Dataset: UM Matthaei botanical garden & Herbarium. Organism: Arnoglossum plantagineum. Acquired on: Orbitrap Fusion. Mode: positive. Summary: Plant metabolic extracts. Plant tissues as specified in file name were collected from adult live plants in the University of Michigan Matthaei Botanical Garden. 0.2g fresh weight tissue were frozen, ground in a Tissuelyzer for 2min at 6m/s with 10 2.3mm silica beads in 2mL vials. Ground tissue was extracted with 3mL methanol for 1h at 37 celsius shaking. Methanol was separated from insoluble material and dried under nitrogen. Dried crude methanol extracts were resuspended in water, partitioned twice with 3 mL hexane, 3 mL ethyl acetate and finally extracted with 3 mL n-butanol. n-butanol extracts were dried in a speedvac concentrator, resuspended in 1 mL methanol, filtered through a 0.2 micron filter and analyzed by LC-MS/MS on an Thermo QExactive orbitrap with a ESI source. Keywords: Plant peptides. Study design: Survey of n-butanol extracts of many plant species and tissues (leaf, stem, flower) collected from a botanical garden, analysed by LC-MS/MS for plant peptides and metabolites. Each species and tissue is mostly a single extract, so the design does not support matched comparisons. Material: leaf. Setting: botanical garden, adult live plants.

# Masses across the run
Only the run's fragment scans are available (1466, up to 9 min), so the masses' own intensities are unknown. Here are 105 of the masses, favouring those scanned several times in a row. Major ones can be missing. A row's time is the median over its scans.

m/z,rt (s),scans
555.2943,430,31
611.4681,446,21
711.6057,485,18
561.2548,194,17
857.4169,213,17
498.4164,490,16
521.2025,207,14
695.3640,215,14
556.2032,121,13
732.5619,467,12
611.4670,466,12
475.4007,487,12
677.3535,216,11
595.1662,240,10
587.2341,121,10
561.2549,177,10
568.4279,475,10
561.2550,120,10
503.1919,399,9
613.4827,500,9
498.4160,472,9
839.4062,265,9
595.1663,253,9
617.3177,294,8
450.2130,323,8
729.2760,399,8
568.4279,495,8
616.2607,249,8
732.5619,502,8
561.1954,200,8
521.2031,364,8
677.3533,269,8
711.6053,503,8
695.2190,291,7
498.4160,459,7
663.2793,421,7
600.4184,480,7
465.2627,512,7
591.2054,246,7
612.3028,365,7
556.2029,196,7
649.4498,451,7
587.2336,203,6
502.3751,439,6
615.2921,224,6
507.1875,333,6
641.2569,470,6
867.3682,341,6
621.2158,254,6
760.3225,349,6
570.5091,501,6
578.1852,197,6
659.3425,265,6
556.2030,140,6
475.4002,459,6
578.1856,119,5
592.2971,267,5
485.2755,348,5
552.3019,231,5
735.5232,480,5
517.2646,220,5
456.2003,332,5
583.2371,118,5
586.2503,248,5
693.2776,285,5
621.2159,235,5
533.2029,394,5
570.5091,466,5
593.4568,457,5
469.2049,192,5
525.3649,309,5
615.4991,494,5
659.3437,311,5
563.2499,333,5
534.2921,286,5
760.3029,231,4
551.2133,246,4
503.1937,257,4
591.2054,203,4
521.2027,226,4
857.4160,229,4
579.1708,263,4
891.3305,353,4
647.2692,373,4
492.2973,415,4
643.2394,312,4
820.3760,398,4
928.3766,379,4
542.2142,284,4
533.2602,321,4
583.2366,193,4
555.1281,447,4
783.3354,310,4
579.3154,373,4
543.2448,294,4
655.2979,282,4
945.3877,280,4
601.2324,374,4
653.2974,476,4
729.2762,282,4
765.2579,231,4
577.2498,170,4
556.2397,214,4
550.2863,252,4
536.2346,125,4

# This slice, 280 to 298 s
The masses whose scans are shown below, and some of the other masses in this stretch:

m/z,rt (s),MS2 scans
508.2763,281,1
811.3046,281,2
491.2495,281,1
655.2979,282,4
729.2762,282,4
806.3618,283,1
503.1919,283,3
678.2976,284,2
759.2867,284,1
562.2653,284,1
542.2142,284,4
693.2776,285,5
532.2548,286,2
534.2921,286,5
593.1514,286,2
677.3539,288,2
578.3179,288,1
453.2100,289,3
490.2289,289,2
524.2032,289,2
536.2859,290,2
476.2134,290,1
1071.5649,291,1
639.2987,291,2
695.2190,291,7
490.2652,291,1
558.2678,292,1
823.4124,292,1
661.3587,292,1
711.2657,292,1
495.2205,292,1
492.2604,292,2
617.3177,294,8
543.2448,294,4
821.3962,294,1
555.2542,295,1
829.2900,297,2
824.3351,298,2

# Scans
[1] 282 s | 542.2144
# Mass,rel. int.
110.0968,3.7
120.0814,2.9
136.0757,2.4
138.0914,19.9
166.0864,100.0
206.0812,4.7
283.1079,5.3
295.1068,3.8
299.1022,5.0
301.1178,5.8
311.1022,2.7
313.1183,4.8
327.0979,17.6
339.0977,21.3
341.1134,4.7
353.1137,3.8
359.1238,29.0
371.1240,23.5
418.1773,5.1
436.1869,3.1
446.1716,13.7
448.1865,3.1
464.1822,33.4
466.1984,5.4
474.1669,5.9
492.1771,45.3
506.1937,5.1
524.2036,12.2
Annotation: C27H32N3O9+; most likely C27H31N3O9 as [M+H]+. No structure assigned.
Assigned peaks: 138.0914: C8H12NO+ | 166.0864: C9H12NO2+ | 206.0812: C11H12NO3+ | 283.1079: C16H15N2O3+ | 299.1022: C16H15N2O4+ | 301.1178: C16H17N2O4+ | 313.1183: C17H17N2O4+ | 327.0979: C17H15N2O5+ | 339.0977: C18H15N2O5+ | 341.1134: C18H17N2O5+ | 359.1238: C18H19N2O6+ | 371.1240: C19H19N2O6+ | 418.1773: C24H24N3O4+ | 446.1716: C25H24N3O5+ | 464.1822: C25H26N3O6+ | 466.1984: C25H28N3O6+ | 474.1669: C26H24N3O6+ | 492.1771: C26H26N3O7+ | 506.1937: C27H28N3O7+ | 524.2036: C27H30N3O8+

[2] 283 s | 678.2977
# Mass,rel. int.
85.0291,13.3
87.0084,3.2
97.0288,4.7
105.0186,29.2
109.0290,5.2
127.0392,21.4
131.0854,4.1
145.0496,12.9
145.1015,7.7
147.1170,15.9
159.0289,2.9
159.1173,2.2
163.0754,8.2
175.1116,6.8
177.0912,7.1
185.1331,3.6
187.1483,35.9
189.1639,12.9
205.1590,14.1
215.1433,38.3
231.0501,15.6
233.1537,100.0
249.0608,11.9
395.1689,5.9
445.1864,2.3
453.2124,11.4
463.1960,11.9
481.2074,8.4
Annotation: C30H48NO16+; most likely C30H44O16 as [M+NH4]+. No structure assigned.
Assigned peaks: 85.0291: C4H5O2+ | 97.0288: C5H5O2+ | 105.0186: C3H5O4+ | 109.0290: C6H5O2+ | 127.0392: C6H7O3+ | 131.0854: C10H11+ | 145.0496: C6H9O4+ | 145.1015: C11H13+ | 147.1170: C11H15+ | 163.0754: C10H11O2+ | 175.1116: C12H15O+ | 177.0912: C11H13O2+ | 187.1483: C14H19+ | 189.1639: C14H21+ | 205.1590: C14H21O+ | 215.1433: C15H19O+ | 231.0501: C9H11O7+ | 233.1537: C15H21O2+ | 249.0608: C9H13O8+ | 395.1689: C20H27O8+ | 453.2124: C23H33O9+ | 481.2074: C24H33O10+

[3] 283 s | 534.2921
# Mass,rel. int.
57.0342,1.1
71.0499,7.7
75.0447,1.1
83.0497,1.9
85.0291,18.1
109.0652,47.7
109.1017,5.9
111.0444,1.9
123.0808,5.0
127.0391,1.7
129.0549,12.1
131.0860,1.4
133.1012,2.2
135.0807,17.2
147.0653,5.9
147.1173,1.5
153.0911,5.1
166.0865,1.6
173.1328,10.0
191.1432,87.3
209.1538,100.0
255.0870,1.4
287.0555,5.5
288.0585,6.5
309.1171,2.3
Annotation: C25H44NO11+; most likely C25H40O11 as [M+NH4]+. No structure assigned.
Assigned peaks: 71.0499: C4H7O+ | 85.0291: C4H5O2+ | 109.0652: C7H9O+ | 109.1017: C8H13+ | 123.0808: C8H11O+ | 129.0549: C6H9O3+ | 135.0807: C9H11O+ | 147.0653: C6H11O4+ | 153.0911: C9H13O2+ | 173.1328: C13H17+ | 191.1432: C13H19O+ | 209.1538: C13H21O2+ | 287.0555: C15H11O6+

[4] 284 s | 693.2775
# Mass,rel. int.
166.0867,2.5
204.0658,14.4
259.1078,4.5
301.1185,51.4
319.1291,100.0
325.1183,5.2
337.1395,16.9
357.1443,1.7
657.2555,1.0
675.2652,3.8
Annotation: C35H41N4O11+; most likely C35H40N4O11 as [M+H]+. No structure assigned. Class: Tetrapyrroles and derivatives.
Assigned peaks: 204.0658: C11H10NO3+ | 259.1078: C14H15N2O3+ | 301.1185: C16H17N2O4+ | 319.1291: C16H19N2O5+ | 325.1183: C18H17N2O4+ | 337.1395: C16H21N2O6+
Ranked candidates for C35H40N4O11 [M+H]+: COC(=O)C1C(=O)c2c([nH]c(Cc3[nH]c(C=O)c(C)c3CCO)c2C)C1c1[nH]c(C=C2NC(=O)C(C(O)CO)=C2CO)c(C)c1CCC(=O)O (in silico) 0.11 | other 0.89

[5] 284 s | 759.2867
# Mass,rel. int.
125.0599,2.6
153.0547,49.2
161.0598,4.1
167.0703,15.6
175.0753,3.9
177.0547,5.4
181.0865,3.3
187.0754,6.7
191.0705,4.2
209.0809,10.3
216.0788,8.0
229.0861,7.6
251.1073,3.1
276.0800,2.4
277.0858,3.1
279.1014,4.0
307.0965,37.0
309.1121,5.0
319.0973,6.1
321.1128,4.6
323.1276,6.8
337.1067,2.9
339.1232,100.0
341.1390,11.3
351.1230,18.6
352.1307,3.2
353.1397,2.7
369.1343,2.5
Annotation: Best ion formula, uncertain: C38H47O16+.
Assigned peaks: 153.0547: C8H9O3+ | 161.0598: C10H9O2+ | 167.0703: C9H11O3+ | 177.0547: C10H9O3+ | 187.0754: C12H11O2+ | 191.0705: C11H11O3+ | 209.0809: C11H13O4+ | 229.0861: C14H13O3+ | 279.1014: C18H15O3+ | 307.0965: C19H15O4+ | 309.1121: C19H17O4+ | 319.0973: C20H15O4+ | 321.1128: C20H17O4+ | 323.1276: C20H19O4+ | 339.1232: C20H19O5+ | 341.1390: C20H21O5+ | 351.1230: C21H19O5+

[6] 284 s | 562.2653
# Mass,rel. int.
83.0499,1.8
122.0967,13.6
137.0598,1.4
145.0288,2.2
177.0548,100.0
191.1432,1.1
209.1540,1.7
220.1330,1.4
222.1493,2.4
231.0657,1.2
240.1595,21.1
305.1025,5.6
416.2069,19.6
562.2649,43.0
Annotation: C29H40NO10+; most likely C29H39NO10 as [M+H]+. No structure assigned.
Assigned peaks: 122.0967: C8H12N+ | 177.0548: C10H9O3+ | 240.1595: C13H22NO3+ | 305.1025: C16H17O6+ | 416.2069: C23H30NO6+ | 562.2649: precursor
Ranked candidates for C29H39NO10 [M+H]+: CC=C(C)C(=O)OC1CN2CCCC2C1COC(=O)C=Cc1ccc(OC2OC(C)C(O)C(O)C2O)c(OC)c1 (in silico) 0.10 | CC=C(C)C(=O)OC1CCN2CCC(COC(=O)C=Cc3ccc(OC4OC(C)C(O)C(O)C4O)c(OC)c3)C12 (in silico) 0.05 | other 0.85

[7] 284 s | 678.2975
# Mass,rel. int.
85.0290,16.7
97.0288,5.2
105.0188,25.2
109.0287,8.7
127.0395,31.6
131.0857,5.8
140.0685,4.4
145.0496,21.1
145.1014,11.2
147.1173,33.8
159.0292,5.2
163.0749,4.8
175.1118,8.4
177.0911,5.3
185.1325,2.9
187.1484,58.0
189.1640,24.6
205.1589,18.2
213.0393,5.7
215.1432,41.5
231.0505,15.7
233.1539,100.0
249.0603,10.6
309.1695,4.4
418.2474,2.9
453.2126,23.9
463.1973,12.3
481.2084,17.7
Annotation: C30H48NO16+; most likely C30H44O16 as [M+NH4]+. No structure assigned. Class: Prenol lipids.
Assigned peaks: 85.0290: C4H5O2+ | 97.0288: C5H5O2+ | 105.0188: C3H5O4+ | 109.0287: C6H5O2+ | 127.0395: C6H7O3+ | 131.0857: C10H11+ | 145.0496: C6H9O4+ | 145.1014: C11H13+ | 147.1173: C11H15+ | 159.0292: C6H7O5+ | 163.0749: C10H11O2+ | 175.1118: C12H15O+ | 177.0911: C11H13O2+ | 187.1484: C14H19+ | 189.1640: C14H21+ | 205.1589: C14H21O+ | 213.0393: C9H9O6+ | 215.1432: C15H19O+ | 231.0505: C9H11O7+ | 233.1539: C15H21O2+ | 249.0603: C9H13O8+ | 309.1695: C17H25O5+ | 453.2126: C23H33O9+ | 481.2084: C24H33O10+

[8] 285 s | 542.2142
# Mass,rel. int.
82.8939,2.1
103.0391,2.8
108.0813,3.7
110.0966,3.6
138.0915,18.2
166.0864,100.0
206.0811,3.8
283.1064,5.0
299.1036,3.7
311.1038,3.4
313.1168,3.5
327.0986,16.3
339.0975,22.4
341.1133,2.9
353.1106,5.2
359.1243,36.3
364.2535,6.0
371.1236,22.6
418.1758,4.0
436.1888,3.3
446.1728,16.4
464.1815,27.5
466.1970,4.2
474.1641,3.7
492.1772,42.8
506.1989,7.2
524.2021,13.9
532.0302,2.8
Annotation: C27H32N3O9+; most likely C27H31N3O9 as [M+H]+. No structure assigned.
Assigned peaks: 138.0915: C8H12NO+ | 166.0864: C9H12NO2+ | 327.0986: C17H15N2O5+ | 339.0975: C18H15N2O5+ | 359.1243: C18H19N2O6+ | 371.1236: C19H19N2O6+ | 418.1758: C24H24N3O4+ | 446.1728: C25H24N3O5+ | 464.1815: C25H26N3O6+ | 466.1970: C25H28N3O6+ | 492.1772: C26H26N3O7+ | 524.2021: C27H30N3O8+

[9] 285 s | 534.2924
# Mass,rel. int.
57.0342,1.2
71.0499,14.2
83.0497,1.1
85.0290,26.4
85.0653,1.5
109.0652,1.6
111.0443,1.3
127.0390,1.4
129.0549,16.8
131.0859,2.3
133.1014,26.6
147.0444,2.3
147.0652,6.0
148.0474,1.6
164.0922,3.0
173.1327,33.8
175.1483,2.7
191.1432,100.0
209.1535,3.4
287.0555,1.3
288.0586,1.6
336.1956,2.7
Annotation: C25H44NO11+; most likely C25H40O11 as [M+NH4]+. No structure assigned.
Assigned peaks: 71.0499: C4H7O+ | 85.0290: C4H5O2+ | 129.0549: C6H9O3+ | 133.1014: C10H13+ | 147.0652: C6H11O4+ | 173.1327: C13H17+ | 191.1432: C13H19O+

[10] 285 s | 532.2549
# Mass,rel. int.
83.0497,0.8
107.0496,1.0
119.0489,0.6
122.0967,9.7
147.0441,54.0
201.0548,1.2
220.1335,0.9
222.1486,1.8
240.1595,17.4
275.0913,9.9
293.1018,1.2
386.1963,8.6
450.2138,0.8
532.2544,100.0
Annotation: Tentatively CC=C(C)C(=O)OC1CN2CCCC2C1COC(=O)C=Cc1ccc(OC2OC(C)C(O)C(O)C2O)cc1 or a related isomer (C28H37NO9, [M+H]+).
Assigned peaks: 122.0967: C8H12N+ | 147.0441: C9H7O2+ | 240.1595: C13H22NO3+ | 275.0913: C15H15O5+ | 386.1963: C22H28NO5+ | 532.2544: precursor

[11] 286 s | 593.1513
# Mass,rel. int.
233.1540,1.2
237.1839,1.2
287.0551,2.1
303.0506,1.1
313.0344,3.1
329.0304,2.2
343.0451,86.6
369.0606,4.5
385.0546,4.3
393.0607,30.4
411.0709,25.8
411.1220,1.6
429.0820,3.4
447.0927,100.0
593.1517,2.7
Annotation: Best ion formula, uncertain: C27H29O15+.
Assigned peaks: 343.0451: C17H11O8+ | 369.0606: C19H13O8+ | 385.0546: C19H13O9+ | 411.0709: C21H15O9+ | 447.0927: C21H19O11+ | 593.1517: precursor

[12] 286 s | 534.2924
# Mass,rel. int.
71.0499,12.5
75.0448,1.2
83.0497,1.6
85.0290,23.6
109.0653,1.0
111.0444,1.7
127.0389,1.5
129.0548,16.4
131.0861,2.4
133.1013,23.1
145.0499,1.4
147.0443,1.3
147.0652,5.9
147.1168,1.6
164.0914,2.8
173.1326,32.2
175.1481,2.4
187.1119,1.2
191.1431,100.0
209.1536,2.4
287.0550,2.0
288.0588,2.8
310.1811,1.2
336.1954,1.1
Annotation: C25H44NO11+; most likely C25H40O11 as [M+NH4]+. No structure assigned.
Assigned peaks: 71.0499: C4H7O+ | 85.0290: C4H5O2+ | 129.0548: C6H9O3+ | 133.1013: C10H13+ | 147.0652: C6H11O4+ | 173.1326: C13H17+ | 191.1431: C13H19O+

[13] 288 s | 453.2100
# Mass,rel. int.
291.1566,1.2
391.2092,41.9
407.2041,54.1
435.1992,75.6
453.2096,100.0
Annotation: C21H34NaO9+; most likely C21H34O9 as [M+Na]+. No structure assigned.
Assigned peaks: 391.2092: C20H32NaO6+ | 407.2041: C20H32NaO7+ | 435.1992: C21H32NaO8+ | 453.2096: precursor

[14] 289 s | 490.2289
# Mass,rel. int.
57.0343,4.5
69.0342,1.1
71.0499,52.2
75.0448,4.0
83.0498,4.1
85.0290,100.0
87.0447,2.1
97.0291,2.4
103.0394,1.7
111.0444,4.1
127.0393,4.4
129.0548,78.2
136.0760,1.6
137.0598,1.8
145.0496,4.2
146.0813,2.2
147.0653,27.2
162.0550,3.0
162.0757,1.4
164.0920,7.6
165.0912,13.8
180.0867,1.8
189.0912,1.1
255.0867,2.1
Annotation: Tentatively Eugenol rutinoside, C=CCc1ccc(OC2OC(COC3OC(C)C(O)C(O)C3O)C(O)C(O)C2O)c(OC)c1 or a related isomer (C22H32O11, [M+NH4]+).
Assigned peaks: 57.0343: C3H5O+ | 71.0499: C4H7O+ | 75.0448: C3H7O2+ | 83.0498: C5H7O+ | 85.0290: C4H5O2+ | 111.0444: C6H7O2+ | 127.0393: C6H7O3+ | 129.0548: C6H9O3+ | 145.0496: C6H9O4+ | 147.0653: C6H11O4+ | 164.0920: C6H14NO4+ | 165.0912: C10H13O2+
Ranked candidates for C22H32O11 [M+NH4]+: Eugenol rutinoside, C=CCc1ccc(OC2OC(COC3OC(C)C(O)C(O)C3O)C(O)C(O)C2O)c(OC)c1 0.35 | other 0.65

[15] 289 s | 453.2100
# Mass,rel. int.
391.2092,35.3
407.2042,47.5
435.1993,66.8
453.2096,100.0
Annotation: C21H34NaO9+; most likely C21H34O9 as [M+Na]+. No structure assigned.
Assigned peaks: 391.2092: C20H32NaO6+ | 407.2042: C20H32NaO7+ | 435.1993: C21H32NaO8+ | 453.2096: precursor

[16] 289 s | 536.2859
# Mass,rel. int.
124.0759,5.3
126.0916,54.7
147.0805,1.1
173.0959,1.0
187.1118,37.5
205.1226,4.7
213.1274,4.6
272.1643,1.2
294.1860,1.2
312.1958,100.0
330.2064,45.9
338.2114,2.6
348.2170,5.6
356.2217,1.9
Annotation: Formula candidates: C28H42NO9+ 0.88. Assuming C28H42NO9+: assigned ions: 348.2170 C20H30NO4+, 330.2064 C20H28NO3+, 312.1958 C20H26NO2+, 213.1274 C15H17O+, 205.1226 C13H17O2+, 187.1118 C13H15O+.

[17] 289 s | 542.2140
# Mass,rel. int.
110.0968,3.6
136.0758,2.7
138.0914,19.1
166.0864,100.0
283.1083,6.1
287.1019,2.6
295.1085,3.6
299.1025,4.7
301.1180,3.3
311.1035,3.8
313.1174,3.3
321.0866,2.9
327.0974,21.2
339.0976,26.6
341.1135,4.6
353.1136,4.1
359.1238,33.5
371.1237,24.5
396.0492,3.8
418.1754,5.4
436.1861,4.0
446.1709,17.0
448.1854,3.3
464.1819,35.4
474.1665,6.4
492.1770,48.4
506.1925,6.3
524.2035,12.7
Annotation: C27H32N3O9+; most likely C27H31N3O9 as [M+H]+. No structure assigned.
Assigned peaks: 138.0914: C8H12NO+ | 166.0864: C9H12NO2+ | 283.1083: C16H15N2O3+ | 299.1025: C16H15N2O4+ | 327.0974: C17H15N2O5+ | 339.0976: C18H15N2O5+ | 341.1135: C18H17N2O5+ | 353.1136: C19H17N2O5+ | 359.1238: C18H19N2O6+ | 371.1237: C19H19N2O6+ | 418.1754: C24H24N3O4+ | 436.1861: C24H26N3O5+ | 446.1709: C25H24N3O5+ | 464.1819: C25H26N3O6+ | 474.1665: C26H24N3O6+ | 492.1770: C26H26N3O7+ | 506.1925: C27H28N3O7+ | 524.2035: C27H30N3O8+

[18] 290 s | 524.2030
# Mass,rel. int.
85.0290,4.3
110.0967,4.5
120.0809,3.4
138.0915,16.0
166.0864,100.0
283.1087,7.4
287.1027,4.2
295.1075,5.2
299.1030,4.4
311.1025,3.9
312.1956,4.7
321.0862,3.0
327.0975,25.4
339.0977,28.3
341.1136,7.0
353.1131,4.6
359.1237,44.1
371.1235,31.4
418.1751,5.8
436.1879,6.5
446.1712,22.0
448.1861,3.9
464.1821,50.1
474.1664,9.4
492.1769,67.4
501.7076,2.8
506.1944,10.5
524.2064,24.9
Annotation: C27H30N3O8+; most likely C27H29N3O8 as [M+H]+. No structure assigned.
Assigned peaks: 85.0290: C4H5O2+ | 110.0967: C7H12N+ | 138.0915: C8H12NO+ | 166.0864: C9H12NO2+ | 283.1087: C16H15N2O3+ | 287.1027: C15H15N2O4+ | 295.1075: C17H15N2O3+ | 299.1030: C16H15N2O4+ | 312.1956: C20H26NO2+ | 327.0975: C17H15N2O5+ | 339.0977: C18H15N2O5+ | 341.1136: C18H17N2O5+ | 353.1131: C19H17N2O5+ | 359.1237: C18H19N2O6+ | 371.1235: C19H19N2O6+ | 418.1751: C24H24N3O4+ | 436.1879: C24H26N3O5+ | 446.1712: C25H24N3O5+ | 464.1821: C25H26N3O6+ | 474.1664: C26H24N3O6+ | 492.1769: C26H26N3O7+ | 506.1944: C27H28N3O7+ | 524.2064: precursor

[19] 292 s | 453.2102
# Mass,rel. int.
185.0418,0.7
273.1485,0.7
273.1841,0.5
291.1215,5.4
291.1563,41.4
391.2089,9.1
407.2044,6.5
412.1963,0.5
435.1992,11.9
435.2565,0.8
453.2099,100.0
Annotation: C21H34NaO9+; most likely C21H34O9 as [M+Na]+. No structure assigned.
Assigned peaks: 291.1215: C14H20NaO5+ | 291.1563: C15H24NaO4+ | 391.2089: C20H32NaO6+ | 407.2044: C20H32NaO7+ | 435.1992: C21H32NaO8+ | 453.2099: precursor

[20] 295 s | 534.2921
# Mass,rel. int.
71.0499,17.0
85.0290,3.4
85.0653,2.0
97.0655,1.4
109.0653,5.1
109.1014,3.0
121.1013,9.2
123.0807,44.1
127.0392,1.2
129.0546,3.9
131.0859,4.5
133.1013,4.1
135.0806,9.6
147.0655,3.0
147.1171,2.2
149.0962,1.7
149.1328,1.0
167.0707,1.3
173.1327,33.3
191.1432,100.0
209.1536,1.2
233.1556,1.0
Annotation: C25H44NO11+; most likely C25H40O11 as [M+NH4]+. No structure assigned.
Assigned peaks: 71.0499: C4H7O+ | 109.0653: C7H9O+ | 121.1013: C9H13+ | 123.0807: C8H11O+ | 131.0859: C10H11+ | 133.1013: C10H13+ | 135.0806: C9H11O+ | 173.1327: C13H17+ | 191.1432: C13H19O+

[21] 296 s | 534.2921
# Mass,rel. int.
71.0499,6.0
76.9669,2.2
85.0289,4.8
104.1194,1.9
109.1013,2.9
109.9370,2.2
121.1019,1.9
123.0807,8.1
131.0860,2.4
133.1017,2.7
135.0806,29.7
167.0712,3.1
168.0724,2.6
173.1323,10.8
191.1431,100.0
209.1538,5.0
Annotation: C25H44NO11+; most likely C25H40O11 as [M+NH4]+. No structure assigned.
Assigned peaks: 71.0499: C4H7O+ | 85.0289: C4H5O2+ | 123.0807: C8H11O+ | 135.0806: C9H11O+ | 173.1323: C13H17+ | 191.1431: C13H19O+ | 209.1538: C13H21O2+

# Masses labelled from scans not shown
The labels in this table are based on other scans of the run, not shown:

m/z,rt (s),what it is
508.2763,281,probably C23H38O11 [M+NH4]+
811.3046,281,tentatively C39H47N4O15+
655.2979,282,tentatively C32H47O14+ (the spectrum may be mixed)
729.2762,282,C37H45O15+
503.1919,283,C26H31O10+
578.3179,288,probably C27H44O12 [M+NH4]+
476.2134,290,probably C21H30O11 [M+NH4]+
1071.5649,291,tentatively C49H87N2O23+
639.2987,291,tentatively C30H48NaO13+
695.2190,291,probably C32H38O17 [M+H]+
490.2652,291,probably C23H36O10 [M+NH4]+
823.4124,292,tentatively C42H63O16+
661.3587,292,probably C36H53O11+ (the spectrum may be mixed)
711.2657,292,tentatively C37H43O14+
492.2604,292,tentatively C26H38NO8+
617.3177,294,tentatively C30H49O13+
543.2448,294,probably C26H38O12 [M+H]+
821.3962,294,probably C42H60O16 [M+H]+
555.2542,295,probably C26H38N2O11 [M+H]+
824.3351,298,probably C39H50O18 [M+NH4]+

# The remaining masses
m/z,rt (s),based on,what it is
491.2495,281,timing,probably [M+H]+ of the molecule that gives 508.2763 (C23H38O11)
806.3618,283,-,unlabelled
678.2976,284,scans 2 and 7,probably C30H44O16 [M+NH4]+
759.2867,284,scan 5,tentatively C38H47O16+
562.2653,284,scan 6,probably C29H39NO10 [M+H]+
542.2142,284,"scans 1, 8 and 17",probably C27H31N3O9 [M+H]+
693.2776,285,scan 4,probably C35H40N4O11 [M+H]+
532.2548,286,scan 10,"tentatively CC=C(C)C(=O)OC1CN2CCCC2C1COC(=O)C=Cc1ccc(OC2OC(C)C(O)C(O)C2O)cc1 or an isomer, C28H37NO9 [M+H]+"
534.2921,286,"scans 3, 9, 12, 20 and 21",probably C25H40O11 [M+NH4]+
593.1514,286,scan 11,tentatively C27H29O15+
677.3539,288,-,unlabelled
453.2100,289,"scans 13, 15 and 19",probably C21H34O9 [M+Na]+
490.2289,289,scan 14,"tentatively Eugenol rutinoside or an isomer, C22H32O11 [M+NH4]+"
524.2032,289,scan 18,probably C27H29N3O8 [M+H]+
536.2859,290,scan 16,unlabelled
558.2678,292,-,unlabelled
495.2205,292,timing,probably [M+Na]+ of the molecule that gives 490.2652 (C23H36O10)
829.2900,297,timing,probably [M+Na]+ of the molecule that gives 824.3351 (C39H50O18)

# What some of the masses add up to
- At 281 s, 2 masses probably come from one molecule, C23H38O11: 508.2763 [M+NH4]+ and 491.2495 [M+H]+.
- At 291 s, 2 masses probably come from one molecule, C23H36O10: 490.2652 [M+NH4]+ and 495.2205 [M+Na]+.
- At 298 s, 2 masses probably come from one molecule, C39H50O18: 824.3351 [M+NH4]+ and 829.2900 [M+Na]+.